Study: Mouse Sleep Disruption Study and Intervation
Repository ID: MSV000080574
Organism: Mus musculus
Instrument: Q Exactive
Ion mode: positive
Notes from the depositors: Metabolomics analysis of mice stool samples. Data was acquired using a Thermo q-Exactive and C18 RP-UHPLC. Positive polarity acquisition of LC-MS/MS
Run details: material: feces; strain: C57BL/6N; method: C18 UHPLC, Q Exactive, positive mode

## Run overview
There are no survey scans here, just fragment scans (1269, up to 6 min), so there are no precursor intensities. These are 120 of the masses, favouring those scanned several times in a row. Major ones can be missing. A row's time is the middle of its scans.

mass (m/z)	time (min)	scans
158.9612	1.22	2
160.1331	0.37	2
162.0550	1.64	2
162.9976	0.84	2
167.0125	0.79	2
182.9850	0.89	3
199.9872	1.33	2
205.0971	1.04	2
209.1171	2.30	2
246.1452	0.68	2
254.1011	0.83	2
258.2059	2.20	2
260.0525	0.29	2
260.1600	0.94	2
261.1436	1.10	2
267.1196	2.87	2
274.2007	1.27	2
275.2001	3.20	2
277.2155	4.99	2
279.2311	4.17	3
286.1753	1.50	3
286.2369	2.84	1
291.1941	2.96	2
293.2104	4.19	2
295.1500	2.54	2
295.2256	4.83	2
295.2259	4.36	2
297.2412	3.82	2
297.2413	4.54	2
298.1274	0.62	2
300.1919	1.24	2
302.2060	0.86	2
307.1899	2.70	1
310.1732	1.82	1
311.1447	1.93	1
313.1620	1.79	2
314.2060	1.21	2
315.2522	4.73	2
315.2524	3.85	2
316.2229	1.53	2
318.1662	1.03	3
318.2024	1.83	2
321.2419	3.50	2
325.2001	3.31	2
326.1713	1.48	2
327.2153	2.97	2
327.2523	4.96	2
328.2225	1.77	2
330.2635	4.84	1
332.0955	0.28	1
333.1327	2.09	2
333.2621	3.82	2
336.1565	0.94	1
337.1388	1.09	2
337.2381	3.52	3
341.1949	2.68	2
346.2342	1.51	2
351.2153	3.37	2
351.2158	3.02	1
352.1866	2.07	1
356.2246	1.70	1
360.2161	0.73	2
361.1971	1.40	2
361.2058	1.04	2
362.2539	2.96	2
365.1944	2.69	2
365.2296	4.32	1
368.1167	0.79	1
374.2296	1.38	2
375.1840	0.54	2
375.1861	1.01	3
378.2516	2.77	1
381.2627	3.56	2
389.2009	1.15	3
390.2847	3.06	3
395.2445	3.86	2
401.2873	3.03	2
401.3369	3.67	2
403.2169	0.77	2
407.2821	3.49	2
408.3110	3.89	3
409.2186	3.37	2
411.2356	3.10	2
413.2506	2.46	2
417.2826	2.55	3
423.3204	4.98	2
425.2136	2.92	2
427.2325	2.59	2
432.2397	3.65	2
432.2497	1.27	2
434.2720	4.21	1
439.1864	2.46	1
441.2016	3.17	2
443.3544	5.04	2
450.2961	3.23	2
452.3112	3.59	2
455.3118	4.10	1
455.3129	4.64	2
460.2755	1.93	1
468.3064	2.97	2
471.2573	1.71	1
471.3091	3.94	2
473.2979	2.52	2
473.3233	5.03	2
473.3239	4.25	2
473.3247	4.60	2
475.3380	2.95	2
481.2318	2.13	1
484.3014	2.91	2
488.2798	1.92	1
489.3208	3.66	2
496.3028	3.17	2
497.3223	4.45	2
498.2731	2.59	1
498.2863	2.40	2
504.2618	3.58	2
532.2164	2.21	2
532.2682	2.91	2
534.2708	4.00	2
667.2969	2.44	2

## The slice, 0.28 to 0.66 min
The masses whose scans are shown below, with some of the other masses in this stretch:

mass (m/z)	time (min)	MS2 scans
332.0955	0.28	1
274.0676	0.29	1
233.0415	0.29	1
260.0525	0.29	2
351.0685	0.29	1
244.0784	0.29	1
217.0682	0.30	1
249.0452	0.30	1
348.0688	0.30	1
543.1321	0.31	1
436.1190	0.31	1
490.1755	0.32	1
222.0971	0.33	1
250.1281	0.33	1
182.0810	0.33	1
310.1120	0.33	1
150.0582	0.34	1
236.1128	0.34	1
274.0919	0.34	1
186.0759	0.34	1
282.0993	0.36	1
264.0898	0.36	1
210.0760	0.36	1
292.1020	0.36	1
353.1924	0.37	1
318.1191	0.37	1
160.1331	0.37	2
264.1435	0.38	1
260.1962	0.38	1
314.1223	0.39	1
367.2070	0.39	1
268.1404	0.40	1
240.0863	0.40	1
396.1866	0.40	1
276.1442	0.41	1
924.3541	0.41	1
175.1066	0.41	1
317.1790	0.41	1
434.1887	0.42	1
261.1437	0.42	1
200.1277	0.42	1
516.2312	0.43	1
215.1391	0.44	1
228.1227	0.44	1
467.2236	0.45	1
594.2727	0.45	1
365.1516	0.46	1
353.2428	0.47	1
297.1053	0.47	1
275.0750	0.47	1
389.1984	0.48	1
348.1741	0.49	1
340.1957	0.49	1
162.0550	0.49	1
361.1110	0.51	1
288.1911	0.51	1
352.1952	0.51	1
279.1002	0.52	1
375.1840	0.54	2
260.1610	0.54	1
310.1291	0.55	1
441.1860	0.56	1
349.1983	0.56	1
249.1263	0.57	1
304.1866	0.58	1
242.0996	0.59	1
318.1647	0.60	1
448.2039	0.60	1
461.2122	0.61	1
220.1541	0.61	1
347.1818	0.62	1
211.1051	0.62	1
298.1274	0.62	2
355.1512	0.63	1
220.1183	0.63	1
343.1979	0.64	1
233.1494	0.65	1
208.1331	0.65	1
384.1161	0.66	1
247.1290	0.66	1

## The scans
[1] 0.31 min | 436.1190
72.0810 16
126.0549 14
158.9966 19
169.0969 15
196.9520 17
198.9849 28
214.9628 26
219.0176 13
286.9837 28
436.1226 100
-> By mass alone: 72.0810 C4H10N+. Ranked ion formulas (unconfirmed): C19H22N3O7S+ 0.20.

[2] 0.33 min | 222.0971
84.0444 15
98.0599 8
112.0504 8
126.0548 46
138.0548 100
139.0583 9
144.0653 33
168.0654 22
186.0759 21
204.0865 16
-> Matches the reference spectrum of N-acetylglucosamine. Formula C8H15NO6, ion [M+H]+, structure OC1OC(CO)C(O)C(O)C1NC(C)=O. The spectrum does not separate it from N-Acetyl-D-Mannosamine (CC(O)=NC(C=O)C(O)C(O)C(O)CO).
Annotated peaks:
- 204.0865: C8H14NO5+ (H2O lost)
- 186.0759: C8H12NO4+ (2 H2O lost)
- 168.0654: C8H10NO3+ (3 H2O lost)
- 144.0653: C6H10NO3+ (C2H6O3 lost)
- 138.0548: C7H8NO2+
- 126.0548: C6H8NO2+
- 98.0599: C5H8NO+
- 84.0444: C4H6NO+

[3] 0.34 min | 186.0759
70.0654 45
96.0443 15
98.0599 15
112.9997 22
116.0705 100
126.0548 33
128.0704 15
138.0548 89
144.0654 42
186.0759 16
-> Appears at about the same time as scan 2, and the two masses fit one molecule, C8H15NO6, as [M+H]+ there and [M+H-2H2O]+ here. So this ion is probably C8H12NO4+.
Annotated peaks:
- 186.0759: precursor
- 144.0654: C6H10NO3+ (C2H2O lost)
- 138.0548: C7H8NO2+ (CH4O2 lost)
- 128.0704: C6H10NO2+ (C2H2O2 lost)
- 126.0548: C6H8NO2+ (C2H4O2 lost)
- 116.0705: C5H10NO2+ (C3H2O2 lost)
- 98.0599: C5H8NO+ (C3H4O3 lost)
- 96.0443: C5H6NO+ (C3H6O3 lost)
- 70.0654: C4H8N+

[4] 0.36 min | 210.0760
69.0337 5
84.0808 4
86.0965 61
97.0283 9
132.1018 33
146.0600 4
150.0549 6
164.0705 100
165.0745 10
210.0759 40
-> Likely formula C10H11NO4 ([M+H]+, ion C10H12NO4+).

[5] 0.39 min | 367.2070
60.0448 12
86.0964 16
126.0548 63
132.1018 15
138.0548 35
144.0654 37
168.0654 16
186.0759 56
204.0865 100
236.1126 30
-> By mass alone: 144.0654 C6H10NO3+, 86.0964 C5H12N+, 60.0448 C2H6NO+. Possible markers: 86.0964 (leucine or isoleucine immonium). Ranked ion formulas (unconfirmed): C15H31N2O8+ 0.13.

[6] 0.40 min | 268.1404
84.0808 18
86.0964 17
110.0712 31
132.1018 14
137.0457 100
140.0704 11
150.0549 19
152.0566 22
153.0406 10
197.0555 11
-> Likely formula C11H17N5O3 ([M+H]+, ion C11H18N5O3+). (p = 0.83). Likely class: Carboxylic acids and derivatives. A better scan would help confirm this.
Annotated peaks:
- 197.0555: C6H7N5O3+•
- 153.0406: C5H5N4O2+
- 152.0566: C5H6N5O+
- 150.0549: C8H8NO2+
- 140.0704: C7H10NO2+
- 137.0457: C5H5N4O+
- 132.1018: C6H14NO2+
- 110.0712: C5H8N3+
- 86.0964: C5H12N+
- 84.0808: C5H10N+

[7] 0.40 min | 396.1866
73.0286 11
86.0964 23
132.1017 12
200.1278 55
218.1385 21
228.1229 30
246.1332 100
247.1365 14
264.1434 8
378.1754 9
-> Likely formula C16H29NO10 ([M+H]+, ion C16H30NO10+). (p = 0.79).
Annotated peaks:
- 378.1754: C16H28NO9+ (H2O lost)
- 264.1434: C11H22NO6+
- 246.1332: C11H20NO5+
- 228.1229: C11H18NO4+
- 218.1385: C10H20NO4+
- 200.1278: C10H18NO3+
- 132.1017: C6H14NO2+
- 86.0964: C5H12N+
- 73.0286: C3H5O2+

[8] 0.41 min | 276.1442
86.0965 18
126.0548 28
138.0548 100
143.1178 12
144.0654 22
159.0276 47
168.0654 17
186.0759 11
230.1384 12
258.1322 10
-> Likely formula C12H21NO6 ([M+H]+, ion C12H22NO6+). (p = 0.78).
Annotated peaks:
- 258.1322: C12H20NO5+ (H2O lost)
- 230.1384: C11H20NO4+ (CH2O2 lost)
- 186.0759: C8H12NO4+ (C4H10O2 lost)
- 159.0276: C6H7O5+
- 144.0654: C6H10NO3+
- 138.0548: C7H8NO2+
- 126.0548: C6H8NO2+
- 86.0965: C5H12N+

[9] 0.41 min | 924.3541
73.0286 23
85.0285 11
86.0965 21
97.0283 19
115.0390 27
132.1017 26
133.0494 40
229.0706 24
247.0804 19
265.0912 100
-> By mass alone: 115.0390 C5H7O3+, 86.0965 C5H12N+, 85.0285 C4H5O2+, 73.0286 C3H5O2+. Possible markers: 86.0965 (leucine or isoleucine immonium).

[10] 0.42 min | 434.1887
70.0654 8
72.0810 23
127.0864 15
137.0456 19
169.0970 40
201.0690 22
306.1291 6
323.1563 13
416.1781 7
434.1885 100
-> Likely formula C17H31N5O4S2 ([M+H]+, ion C17H32N5O4S2+). (p = 0.86). Likely class: Carboxylic acids and derivatives.
Annotated peaks:
- 434.1885: precursor
- 416.1781: C17H30N5O3S2+ (H2O lost)
- 323.1563: C12H27N4O2S2+
- 169.0970: C8H13N2O2+
- 127.0864: C6H11N2O+
- 72.0810: C4H10N+
- 70.0654: C4H8N+

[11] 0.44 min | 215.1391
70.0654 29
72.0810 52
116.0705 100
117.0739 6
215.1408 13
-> Level 2: Valylproline | C10H18N2O3 | [M+H]+ | CC(C)C(N)C(=O)N1CCCC1C(=O)O.
Annotated peaks:
- 215.1408: precursor
- 116.0705: C5H10NO2+ (C5H9NO lost)
- 72.0810: C4H10N+ valine immonium
- 70.0654: C4H8N+ pyrrolinium (proline/pyrrolidine immonium)

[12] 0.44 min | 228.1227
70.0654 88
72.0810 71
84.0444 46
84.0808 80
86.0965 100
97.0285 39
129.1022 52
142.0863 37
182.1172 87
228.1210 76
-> Likely formula C11H17NO4 ([M+H]+, ion C11H18NO4+). (p = 0.71).
Ranked candidates for C11H17NO4 [M+H]+:
- CCC(C)C(NC(=O)C=CC(C)=O)C(=O)O (in silico): 0.15
- CC(=O)C=CC(=O)NC(CC(C)C)C(=O)O (in silico): 0.04
- other: 0.81
Annotated peaks:
- 228.1210: precursor
- 182.1172: C10H16NO2+ (CH2O2 lost)
- 142.0863: C7H12NO2+ (C4H6O2 lost)
- 97.0285: C5H5O2+
- 86.0965: C5H12N+
- 84.0808: C5H10N+
- 84.0444: C4H6NO+
- 72.0810: C4H10N+
- 70.0654: C4H8N+

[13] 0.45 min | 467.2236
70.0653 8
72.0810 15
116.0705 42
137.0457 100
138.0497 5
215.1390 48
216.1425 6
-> Appears at about the same time as scan 11, and together they fit one molecule, C10H18N2O3, as [M+H]+ there and [2M+K]+ here. From this scan alone: Best ion formula, uncertain: C19H35N2O11+. This ion alone may not settle the call. (p = 0.70).
Annotated peaks:
- 215.1390: C10H19N2O3+
- 116.0705: C5H10NO2+
- 72.0810: C4H10N+
- 70.0653: C4H8N+

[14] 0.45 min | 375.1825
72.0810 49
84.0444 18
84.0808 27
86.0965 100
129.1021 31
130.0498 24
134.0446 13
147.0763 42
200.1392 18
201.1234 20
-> By mass alone: 130.0498 C5H8NO3+, 86.0965 C5H12N+, 84.0808 C5H10N+, 84.0444 C4H6NO+, 72.0810 C4H10N+. Possible markers: 86.0965 (leucine or isoleucine immonium), 84.0808 (lysine or pipecolate immonium), 84.0444 (glutamate or glutamine fragment).

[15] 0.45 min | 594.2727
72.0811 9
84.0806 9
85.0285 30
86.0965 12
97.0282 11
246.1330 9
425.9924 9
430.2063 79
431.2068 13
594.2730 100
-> By mass alone: 86.0965 C5H12N+, 85.0285 C4H5O2+, 84.0806 C5H10N+, 72.0811 C4H10N+. Ranked ion formulas (unconfirmed): C26H44NO14+ 0.30.

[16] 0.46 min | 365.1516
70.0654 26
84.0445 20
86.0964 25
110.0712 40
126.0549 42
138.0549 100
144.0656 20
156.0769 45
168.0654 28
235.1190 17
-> Likely formula C14H24N2O9 ([M+H]+, ion C14H25N2O9+). (p = 0.94). Likely class: Organooxygen compounds.
Annotated peaks:
- 235.1190: C10H19O6+
- 168.0654: C8H10NO3+
- 144.0656: C6H10NO3+
- 138.0549: C7H8NO2+
- 126.0549: C6H8NO2+
- 86.0964: C5H12N+
- 84.0445: C4H6NO+
- 70.0654: C4H8N+

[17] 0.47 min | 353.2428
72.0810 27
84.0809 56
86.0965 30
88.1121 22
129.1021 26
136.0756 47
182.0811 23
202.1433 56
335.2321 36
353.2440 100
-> Ion formula C19H33N2O4+; adduct and structure open. (p = 0.91).
Annotated peaks:
- 353.2440: precursor
- 335.2321: C19H31N2O3+ (H2O lost)
- 202.1433: C10H20NO3+
- 182.0811: C9H12NO3+
- 136.0756: C8H10NO+
- 129.1021: C6H13N2O+
- 88.1121: C5H14N+
- 86.0965: C5H12N+
- 84.0809: C5H10N+
- 72.0810: C4H10N+

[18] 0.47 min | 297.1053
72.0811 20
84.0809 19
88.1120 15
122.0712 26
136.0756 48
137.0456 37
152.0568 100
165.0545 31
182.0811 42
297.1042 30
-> Best ion formula, uncertain: C11H18N2NaO6+. (p = 0.70).
Annotated peaks:
- 297.1042: precursor
- 182.0811: C9H12NO3+
- 165.0545: C9H9O3+
- 152.0568: C7H8N2O2+•
- 136.0756: C8H10NO+
- 88.1120: C5H14N+
- 84.0809: C5H10N+
- 72.0811: C4H10N+

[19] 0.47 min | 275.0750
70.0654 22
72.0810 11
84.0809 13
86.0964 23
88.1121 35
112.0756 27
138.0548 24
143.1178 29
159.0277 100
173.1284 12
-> [M+Na]+ of C10H12N4O4, probably Deoxyinosine, O=c1[nH]cnc2c1ncn2C1CC(O)C(CO)O1. (p = 0.71).
Ranked candidates for C10H12N4O4 [M+Na]+:
- Deoxyinosine, O=c1[nH]cnc2c1ncn2C1CC(O)C(CO)O1: 0.71
- other: 0.29
Annotated peaks:
- 159.0277: C5H4N4NaO+
- 138.0548: C7H8NO2+
- 112.0756: C6H10NO+
- 84.0809: C5H10N+
- 72.0810: C4H10N+
- 70.0654: C4H8N+

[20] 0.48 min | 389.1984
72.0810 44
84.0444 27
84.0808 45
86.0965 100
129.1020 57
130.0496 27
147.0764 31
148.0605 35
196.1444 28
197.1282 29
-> By mass alone: 130.0496 C5H8NO3+, 86.0965 C5H12N+, 84.0808 C5H10N+, 84.0444 C4H6NO+, 72.0810 C4H10N+. Possible markers: 86.0965 (leucine or isoleucine immonium), 84.0808 (lysine or pipecolate immonium), 84.0444 (glutamate or glutamine fragment).

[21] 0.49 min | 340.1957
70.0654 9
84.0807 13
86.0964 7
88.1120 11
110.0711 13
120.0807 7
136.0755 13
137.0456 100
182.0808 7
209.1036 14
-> Likely formula C15H25N5O4 ([M+H]+, ion C15H26N5O4+). A better scan would help confirm this. (p = 0.78).
Ranked candidates for C15H25N5O4 [M+H]+:
- CCC(C)C(NC(=O)C(Cc1cnc[nH]1)NC(=O)C(C)N)C(=O)O: 0.07
- CC(C)CC(NC(=O)C(Cc1cnc[nH]1)NC(=O)C(C)N)C(=O)O: 0.03
- other: 0.90
Annotated peaks:
- 209.1036: C9H13N4O2+
- 182.0808: C9H12NO3+
- 137.0456: C5H5N4O+
- 136.0755: C8H10NO+
- 120.0807: C8H10N+
- 110.0711: C5H8N3+
- 88.1120: C5H14N+
- 86.0964: C5H12N+
- 84.0807: C5H10N+
- 70.0654: C4H8N+

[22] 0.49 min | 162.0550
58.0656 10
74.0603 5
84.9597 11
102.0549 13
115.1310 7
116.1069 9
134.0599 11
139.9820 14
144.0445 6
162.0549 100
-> Likely formula C9H7NO2 ([M+H]+, ion C9H8NO2+).

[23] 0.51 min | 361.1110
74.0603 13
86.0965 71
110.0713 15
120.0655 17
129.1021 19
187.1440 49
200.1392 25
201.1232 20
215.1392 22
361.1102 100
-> By mass alone: 120.0655 C4H10NO3+, 86.0965 C5H12N+, 74.0603 C3H8NO+. Possible markers: 86.0965 (leucine or isoleucine immonium).

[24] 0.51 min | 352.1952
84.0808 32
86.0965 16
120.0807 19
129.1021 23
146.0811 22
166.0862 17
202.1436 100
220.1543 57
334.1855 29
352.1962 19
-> Ion formula C15H30NO8+; adduct and structure open. (p = 0.96).
Annotated peaks:
- 352.1962: precursor
- 334.1855: C15H28NO7+ (H2O lost)
- 220.1543: C10H22NO4+
- 202.1436: C10H20NO3+
- 166.0862: C9H12NO2+
- 146.0811: C6H12NO3+
- 120.0807: C8H10N+
- 86.0965: C5H12N+
- 84.0808: C5H10N+

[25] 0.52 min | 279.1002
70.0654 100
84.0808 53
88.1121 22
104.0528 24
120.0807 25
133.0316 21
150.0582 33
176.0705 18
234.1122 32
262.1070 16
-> [M+H]+ of C10H18N2O5S; probably gamma-Glutamylmethionine, CSCCC(NC(=O)CCC(N)C(=O)O)C(=O)O or a near isomer. (p = 0.72).
Ranked candidates for C10H18N2O5S [M+H]+:
- gamma-Glutamylmethionine, CSCCC(NC(=O)CCC(N)C(=O)O)C(=O)O: 0.26
- other: 0.74
Annotated peaks:
- 176.0705: C10H10NO2+
- 150.0582: C5H12NO2S+
- 133.0316: C5H9O2S+
- 120.0807: C8H10N+
- 104.0528: C4H10NS+
- 88.1121: C5H14N+
- 84.0808: C5H10N+
- 70.0654: C4H8N+

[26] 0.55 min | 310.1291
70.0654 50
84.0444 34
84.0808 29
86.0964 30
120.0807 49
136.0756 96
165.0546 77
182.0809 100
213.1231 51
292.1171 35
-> Ion formula C15H20NO6+; adduct and structure open. (p = 0.99). Likely class: Carboxylic acids and derivatives.
Annotated peaks:
- 292.1171: C15H18NO5+ (H2O lost)
- 182.0809: C9H12NO3+
- 165.0546: C9H9O3+
- 136.0756: C8H10NO+
- 120.0807: C8H10N+
- 86.0964: C5H12N+
- 84.0808: C5H10N+
- 84.0444: C4H6NO+
- 70.0654: C4H8N+

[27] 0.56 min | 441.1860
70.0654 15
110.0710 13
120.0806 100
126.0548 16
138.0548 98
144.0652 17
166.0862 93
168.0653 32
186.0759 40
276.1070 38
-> Likely formula C20H28N2O9 ([M+H]+, ion C20H29N2O9+). (p = 0.96).
Annotated peaks:
- 276.1070: C11H18NO7+
- 186.0759: C8H12NO4+
- 168.0653: C8H10NO3+
- 166.0862: C9H12NO2+
- 144.0652: C6H10NO3+
- 138.0548: C7H8NO2+
- 126.0548: C6H8NO2+
- 120.0806: C8H10N+
- 70.0654: C4H8N+

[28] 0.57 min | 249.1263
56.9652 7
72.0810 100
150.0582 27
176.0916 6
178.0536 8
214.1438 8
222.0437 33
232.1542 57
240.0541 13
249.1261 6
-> [M+H]+ of C10H20N2O3S; a weak lead is CSCCC(NC(=O)C(N)C(C)C)C(=O)O or something close to it. (p = 0.70). Likely class: Carboxylic acids and derivatives.
Annotated peaks:
- 249.1261: precursor
- 178.0536: C6H12NO3S+ (C4H9N lost)
- 150.0582: C5H12NO2S+ (C5H9NO lost)
- 72.0810: C4H10N+

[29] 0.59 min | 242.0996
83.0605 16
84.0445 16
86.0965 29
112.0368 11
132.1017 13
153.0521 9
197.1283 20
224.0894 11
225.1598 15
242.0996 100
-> [M+Na]+ of C9H17NO5, probably pantothenic acid, CC(C)(CO)C(O)C(=O)NCCC(=O)O. (p = 0.73).
Ranked candidates for C9H17NO5 [M+Na]+:
- pantothenic acid, CC(C)(CO)C(O)C(=O)NCCC(=O)O: 0.73
- other: 0.27
Annotated peaks:
- 242.0996: precursor
- 224.0894: C9H15NNaO4+ (H2O lost)
- 153.0521: C6H10NaO3+ (C3H7NO2 lost)
- 132.1017: C6H14NO2+
- 112.0368: C3H7NNaO2+
- 86.0965: C5H12N+
- 84.0445: C4H6NO+

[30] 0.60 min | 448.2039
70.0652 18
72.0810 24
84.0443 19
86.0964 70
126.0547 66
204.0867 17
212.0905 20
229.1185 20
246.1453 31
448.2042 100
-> By mass alone: 86.0964 C5H12N+, 84.0443 C4H6NO+, 72.0810 C4H10N+, 70.0652 C4H8N+. Possible markers: 86.0964 (leucine or isoleucine immonium), 84.0443 (glutamate or glutamine fragment), 70.0652 (proline immonium).

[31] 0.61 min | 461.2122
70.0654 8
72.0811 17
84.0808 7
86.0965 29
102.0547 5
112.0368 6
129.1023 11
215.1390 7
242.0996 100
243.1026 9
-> Comes out with scan 29, and the two masses fit one molecule, C9H17NO5, as [M+Na]+ there and [2M+Na]+ here. So this ion is probably C18H34N2NaO10+.
Annotated peaks:
- 242.0996: C9H17NNaO5+
- 129.1023: C6H13N2O+
- 112.0368: C3H7NNaO2+
- 102.0547: C4H8NO2+
- 86.0965: C5H12N+
- 84.0808: C5H10N+
- 72.0811: C4H10N+
- 70.0654: C4H8N+

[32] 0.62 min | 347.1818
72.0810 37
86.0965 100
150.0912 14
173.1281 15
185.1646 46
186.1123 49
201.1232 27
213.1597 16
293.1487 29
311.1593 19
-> Likely formula C15H26N2O7 ([M+H]+, ion C15H27N2O7+). A better scan would help confirm this. (p = 0.72).
Annotated peaks:
- 311.1593: C15H23N2O5+ (2 H2O lost)
- 293.1487: C15H21N2O4+ (3 H2O lost)
- 213.1597: C11H21N2O2+
- 201.1232: C9H17N2O3+
- 186.1123: C9H16NO3+
- 185.1646: C10H21N2O+
- 173.1281: C8H17N2O2+
- 150.0912: C9H12NO+
- 86.0965: C5H12N+
- 72.0810: C4H10N+

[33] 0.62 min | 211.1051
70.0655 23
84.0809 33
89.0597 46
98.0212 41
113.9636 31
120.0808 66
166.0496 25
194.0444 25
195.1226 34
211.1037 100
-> Likely formula C8H16N2O3 ([M+Na]+, ion C8H16N2NaO3+). (p = 0.91). Likely class: Carboxylic acids and derivatives.
Annotated peaks:
- 211.1037: precursor
- 120.0808: C8H10N+
- 98.0212: C2H5NNaO2+
- 89.0597: C4H9O2+
- 84.0809: C5H10N+
- 70.0655: C4H8N+

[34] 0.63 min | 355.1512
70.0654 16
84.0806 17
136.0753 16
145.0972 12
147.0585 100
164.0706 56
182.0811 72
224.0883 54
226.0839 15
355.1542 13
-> By mass alone: 84.0806 C5H10N+, 70.0654 C4H8N+. Possible markers: 84.0806 (lysine or pipecolate immonium), 70.0654 (proline immonium).

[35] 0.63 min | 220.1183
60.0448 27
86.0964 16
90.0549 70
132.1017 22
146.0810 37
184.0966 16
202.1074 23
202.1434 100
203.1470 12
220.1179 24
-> Appears at about the same time as scan 29, and together they fit one molecule, C9H17NO5, as [M+Na]+ there and [M+H]+ here. The ion is then C9H18NO5+.
Annotated peaks:
- 220.1179: precursor
- 202.1074: C9H16NO4+ (H2O lost)
- 184.0966: C9H14NO3+ (2 H2O lost)
- 146.0810: C6H12NO3+ (C3H6O2 lost)
- 132.1017: C6H14NO2+ (C3H4O3 lost)
- 90.0549: C3H8NO2+
- 86.0964: C5H12N+
- 60.0448: C2H6NO+

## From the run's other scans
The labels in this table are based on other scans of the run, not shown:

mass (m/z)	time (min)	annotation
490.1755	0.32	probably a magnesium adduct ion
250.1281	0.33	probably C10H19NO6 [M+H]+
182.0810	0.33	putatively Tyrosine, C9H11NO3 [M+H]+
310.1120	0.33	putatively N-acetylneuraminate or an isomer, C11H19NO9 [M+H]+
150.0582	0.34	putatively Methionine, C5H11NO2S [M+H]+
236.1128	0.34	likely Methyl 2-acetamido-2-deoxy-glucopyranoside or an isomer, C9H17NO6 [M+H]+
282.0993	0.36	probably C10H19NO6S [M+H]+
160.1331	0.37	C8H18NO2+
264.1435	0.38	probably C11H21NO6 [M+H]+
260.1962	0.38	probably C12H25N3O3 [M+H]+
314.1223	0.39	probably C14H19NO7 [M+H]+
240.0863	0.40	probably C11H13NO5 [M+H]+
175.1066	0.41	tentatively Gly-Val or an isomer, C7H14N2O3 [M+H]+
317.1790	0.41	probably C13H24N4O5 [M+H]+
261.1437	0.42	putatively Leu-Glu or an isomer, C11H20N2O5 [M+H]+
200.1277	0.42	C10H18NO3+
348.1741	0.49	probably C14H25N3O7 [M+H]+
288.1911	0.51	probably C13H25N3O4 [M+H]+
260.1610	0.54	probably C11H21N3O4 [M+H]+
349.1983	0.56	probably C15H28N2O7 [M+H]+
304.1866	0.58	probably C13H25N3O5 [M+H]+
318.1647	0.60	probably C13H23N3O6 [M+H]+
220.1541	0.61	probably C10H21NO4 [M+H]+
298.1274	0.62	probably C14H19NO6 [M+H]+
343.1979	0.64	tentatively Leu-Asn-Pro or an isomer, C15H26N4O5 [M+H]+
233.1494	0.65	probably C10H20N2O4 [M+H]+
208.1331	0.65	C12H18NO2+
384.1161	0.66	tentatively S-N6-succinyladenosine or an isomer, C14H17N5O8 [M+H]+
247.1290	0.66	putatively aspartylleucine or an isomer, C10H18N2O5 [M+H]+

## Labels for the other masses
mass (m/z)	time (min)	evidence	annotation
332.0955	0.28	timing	probably [M+Na]+ of the molecule that gives 310.1120 (putatively N-acetylneuraminate or an isomer)
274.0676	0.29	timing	probably [M+K]+ of the molecule that gives 236.1128 (likely Methyl 2-acetamido-2-deoxy-glucopyranoside or an isomer)
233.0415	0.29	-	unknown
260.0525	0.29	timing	probably [M+K]+ of the molecule that gives 222.0971 (putatively N-acetylglucosamine or an isomer)
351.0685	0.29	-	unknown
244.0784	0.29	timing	probably [M+Na]+ of the molecule that gives 222.0971 (putatively N-acetylglucosamine or an isomer)
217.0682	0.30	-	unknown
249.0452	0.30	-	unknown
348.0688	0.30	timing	probably [M+K]+ of the molecule that gives 310.1120 (putatively N-acetylneuraminate or an isomer)
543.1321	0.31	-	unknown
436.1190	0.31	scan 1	unknown
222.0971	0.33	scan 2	putatively N-acetylglucosamine or an isomer, C8H15NO6 [M+H]+
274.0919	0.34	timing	probably [M+H-2H2O]+ of the molecule that gives 310.1120 (putatively N-acetylneuraminate or an isomer)
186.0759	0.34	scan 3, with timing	probably [M+H-2H2O]+ of the molecule that gives 222.0971 (putatively N-acetylglucosamine or an isomer)
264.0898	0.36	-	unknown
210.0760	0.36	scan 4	probably C10H11NO4 [M+H]+
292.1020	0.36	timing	probably [M+H-H2O]+ of the molecule that gives 310.1120 (putatively N-acetylneuraminate or an isomer)
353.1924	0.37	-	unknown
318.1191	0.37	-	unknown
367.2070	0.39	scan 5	unknown
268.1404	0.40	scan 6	probably C11H17N5O3 [M+H]+
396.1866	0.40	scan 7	probably C16H29NO10 [M+H]+
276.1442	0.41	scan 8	probably C12H21NO6 [M+H]+
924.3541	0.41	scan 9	unknown
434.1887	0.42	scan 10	probably C17H31N5O4S2 [M+H]+
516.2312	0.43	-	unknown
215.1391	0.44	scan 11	putatively Valylproline, C10H18N2O3 [M+H]+
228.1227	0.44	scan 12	probably C11H17NO4 [M+H]+
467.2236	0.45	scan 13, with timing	tentatively C19H35N2O11+, though it may just be [2M+K]+ of the molecule that gives 215.1391 (putatively Valylproline)
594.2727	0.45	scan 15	unknown
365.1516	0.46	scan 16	probably C14H24N2O9 [M+H]+
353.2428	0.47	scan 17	C19H33N2O4+
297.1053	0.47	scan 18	tentatively C11H18N2NaO6+
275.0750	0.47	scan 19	likely Deoxyinosine, C10H12N4O4 [M+Na]+
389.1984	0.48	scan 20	unknown
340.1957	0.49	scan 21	probably C15H25N5O4 [M+H]+
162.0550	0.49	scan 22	probably C9H7NO2 [M+H]+
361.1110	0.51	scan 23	unknown
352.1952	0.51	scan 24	C15H30NO8+
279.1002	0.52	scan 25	likely gamma-Glutamylmethionine or an isomer, C10H18N2O5S [M+H]+
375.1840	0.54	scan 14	unknown
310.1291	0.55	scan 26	C15H20NO6+
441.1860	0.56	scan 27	probably C20H28N2O9 [M+H]+
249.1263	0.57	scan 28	tentatively CSCCC(NC(=O)C(N)C(C)C)C(=O)O or an isomer, C10H20N2O3S [M+H]+
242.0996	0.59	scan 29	likely pantothenic acid, C9H17NO5 [M+Na]+
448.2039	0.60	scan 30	unknown
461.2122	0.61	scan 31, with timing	probably [2M+Na]+ of the molecule that gives 242.0996 (likely pantothenic acid)
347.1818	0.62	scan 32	probably C15H26N2O7 [M+H]+
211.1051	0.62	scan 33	probably C8H16N2O3 [M+Na]+
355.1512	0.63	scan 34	unknown
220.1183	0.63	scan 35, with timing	probably [M+H]+ of the molecule that gives 242.0996 (likely pantothenic acid)

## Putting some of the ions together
- At 0.33 min, 4 masses probably come from one molecule, putatively N-acetylglucosamine or an isomer (C8H15NO6): 222.0971 [M+H]+, 244.0784 [M+Na]+, 260.0525 [M+K]+ and 186.0759 [M+H-2H2O]+.
- At 0.33 min, 5 masses probably come from one molecule, putatively N-acetylneuraminate or an isomer (C11H19NO9): 310.1120 [M+H]+, 332.0955 [M+Na]+, 348.0688 [M+K]+, 292.1020 [M+H-H2O]+ and 274.0919 [M+H-2H2O]+.
- At 0.34 min, 2 masses probably come from one molecule, likely Methyl 2-acetamido-2-deoxy-glucopyranoside or an isomer (C9H17NO6): 236.1128 [M+H]+ and 274.0676 [M+K]+.
- At 0.59 min, 3 masses probably come from one molecule, likely pantothenic acid (C9H17NO5): 242.0996 [M+Na]+, 220.1183 [M+H]+ and 461.2122 [2M+Na]+.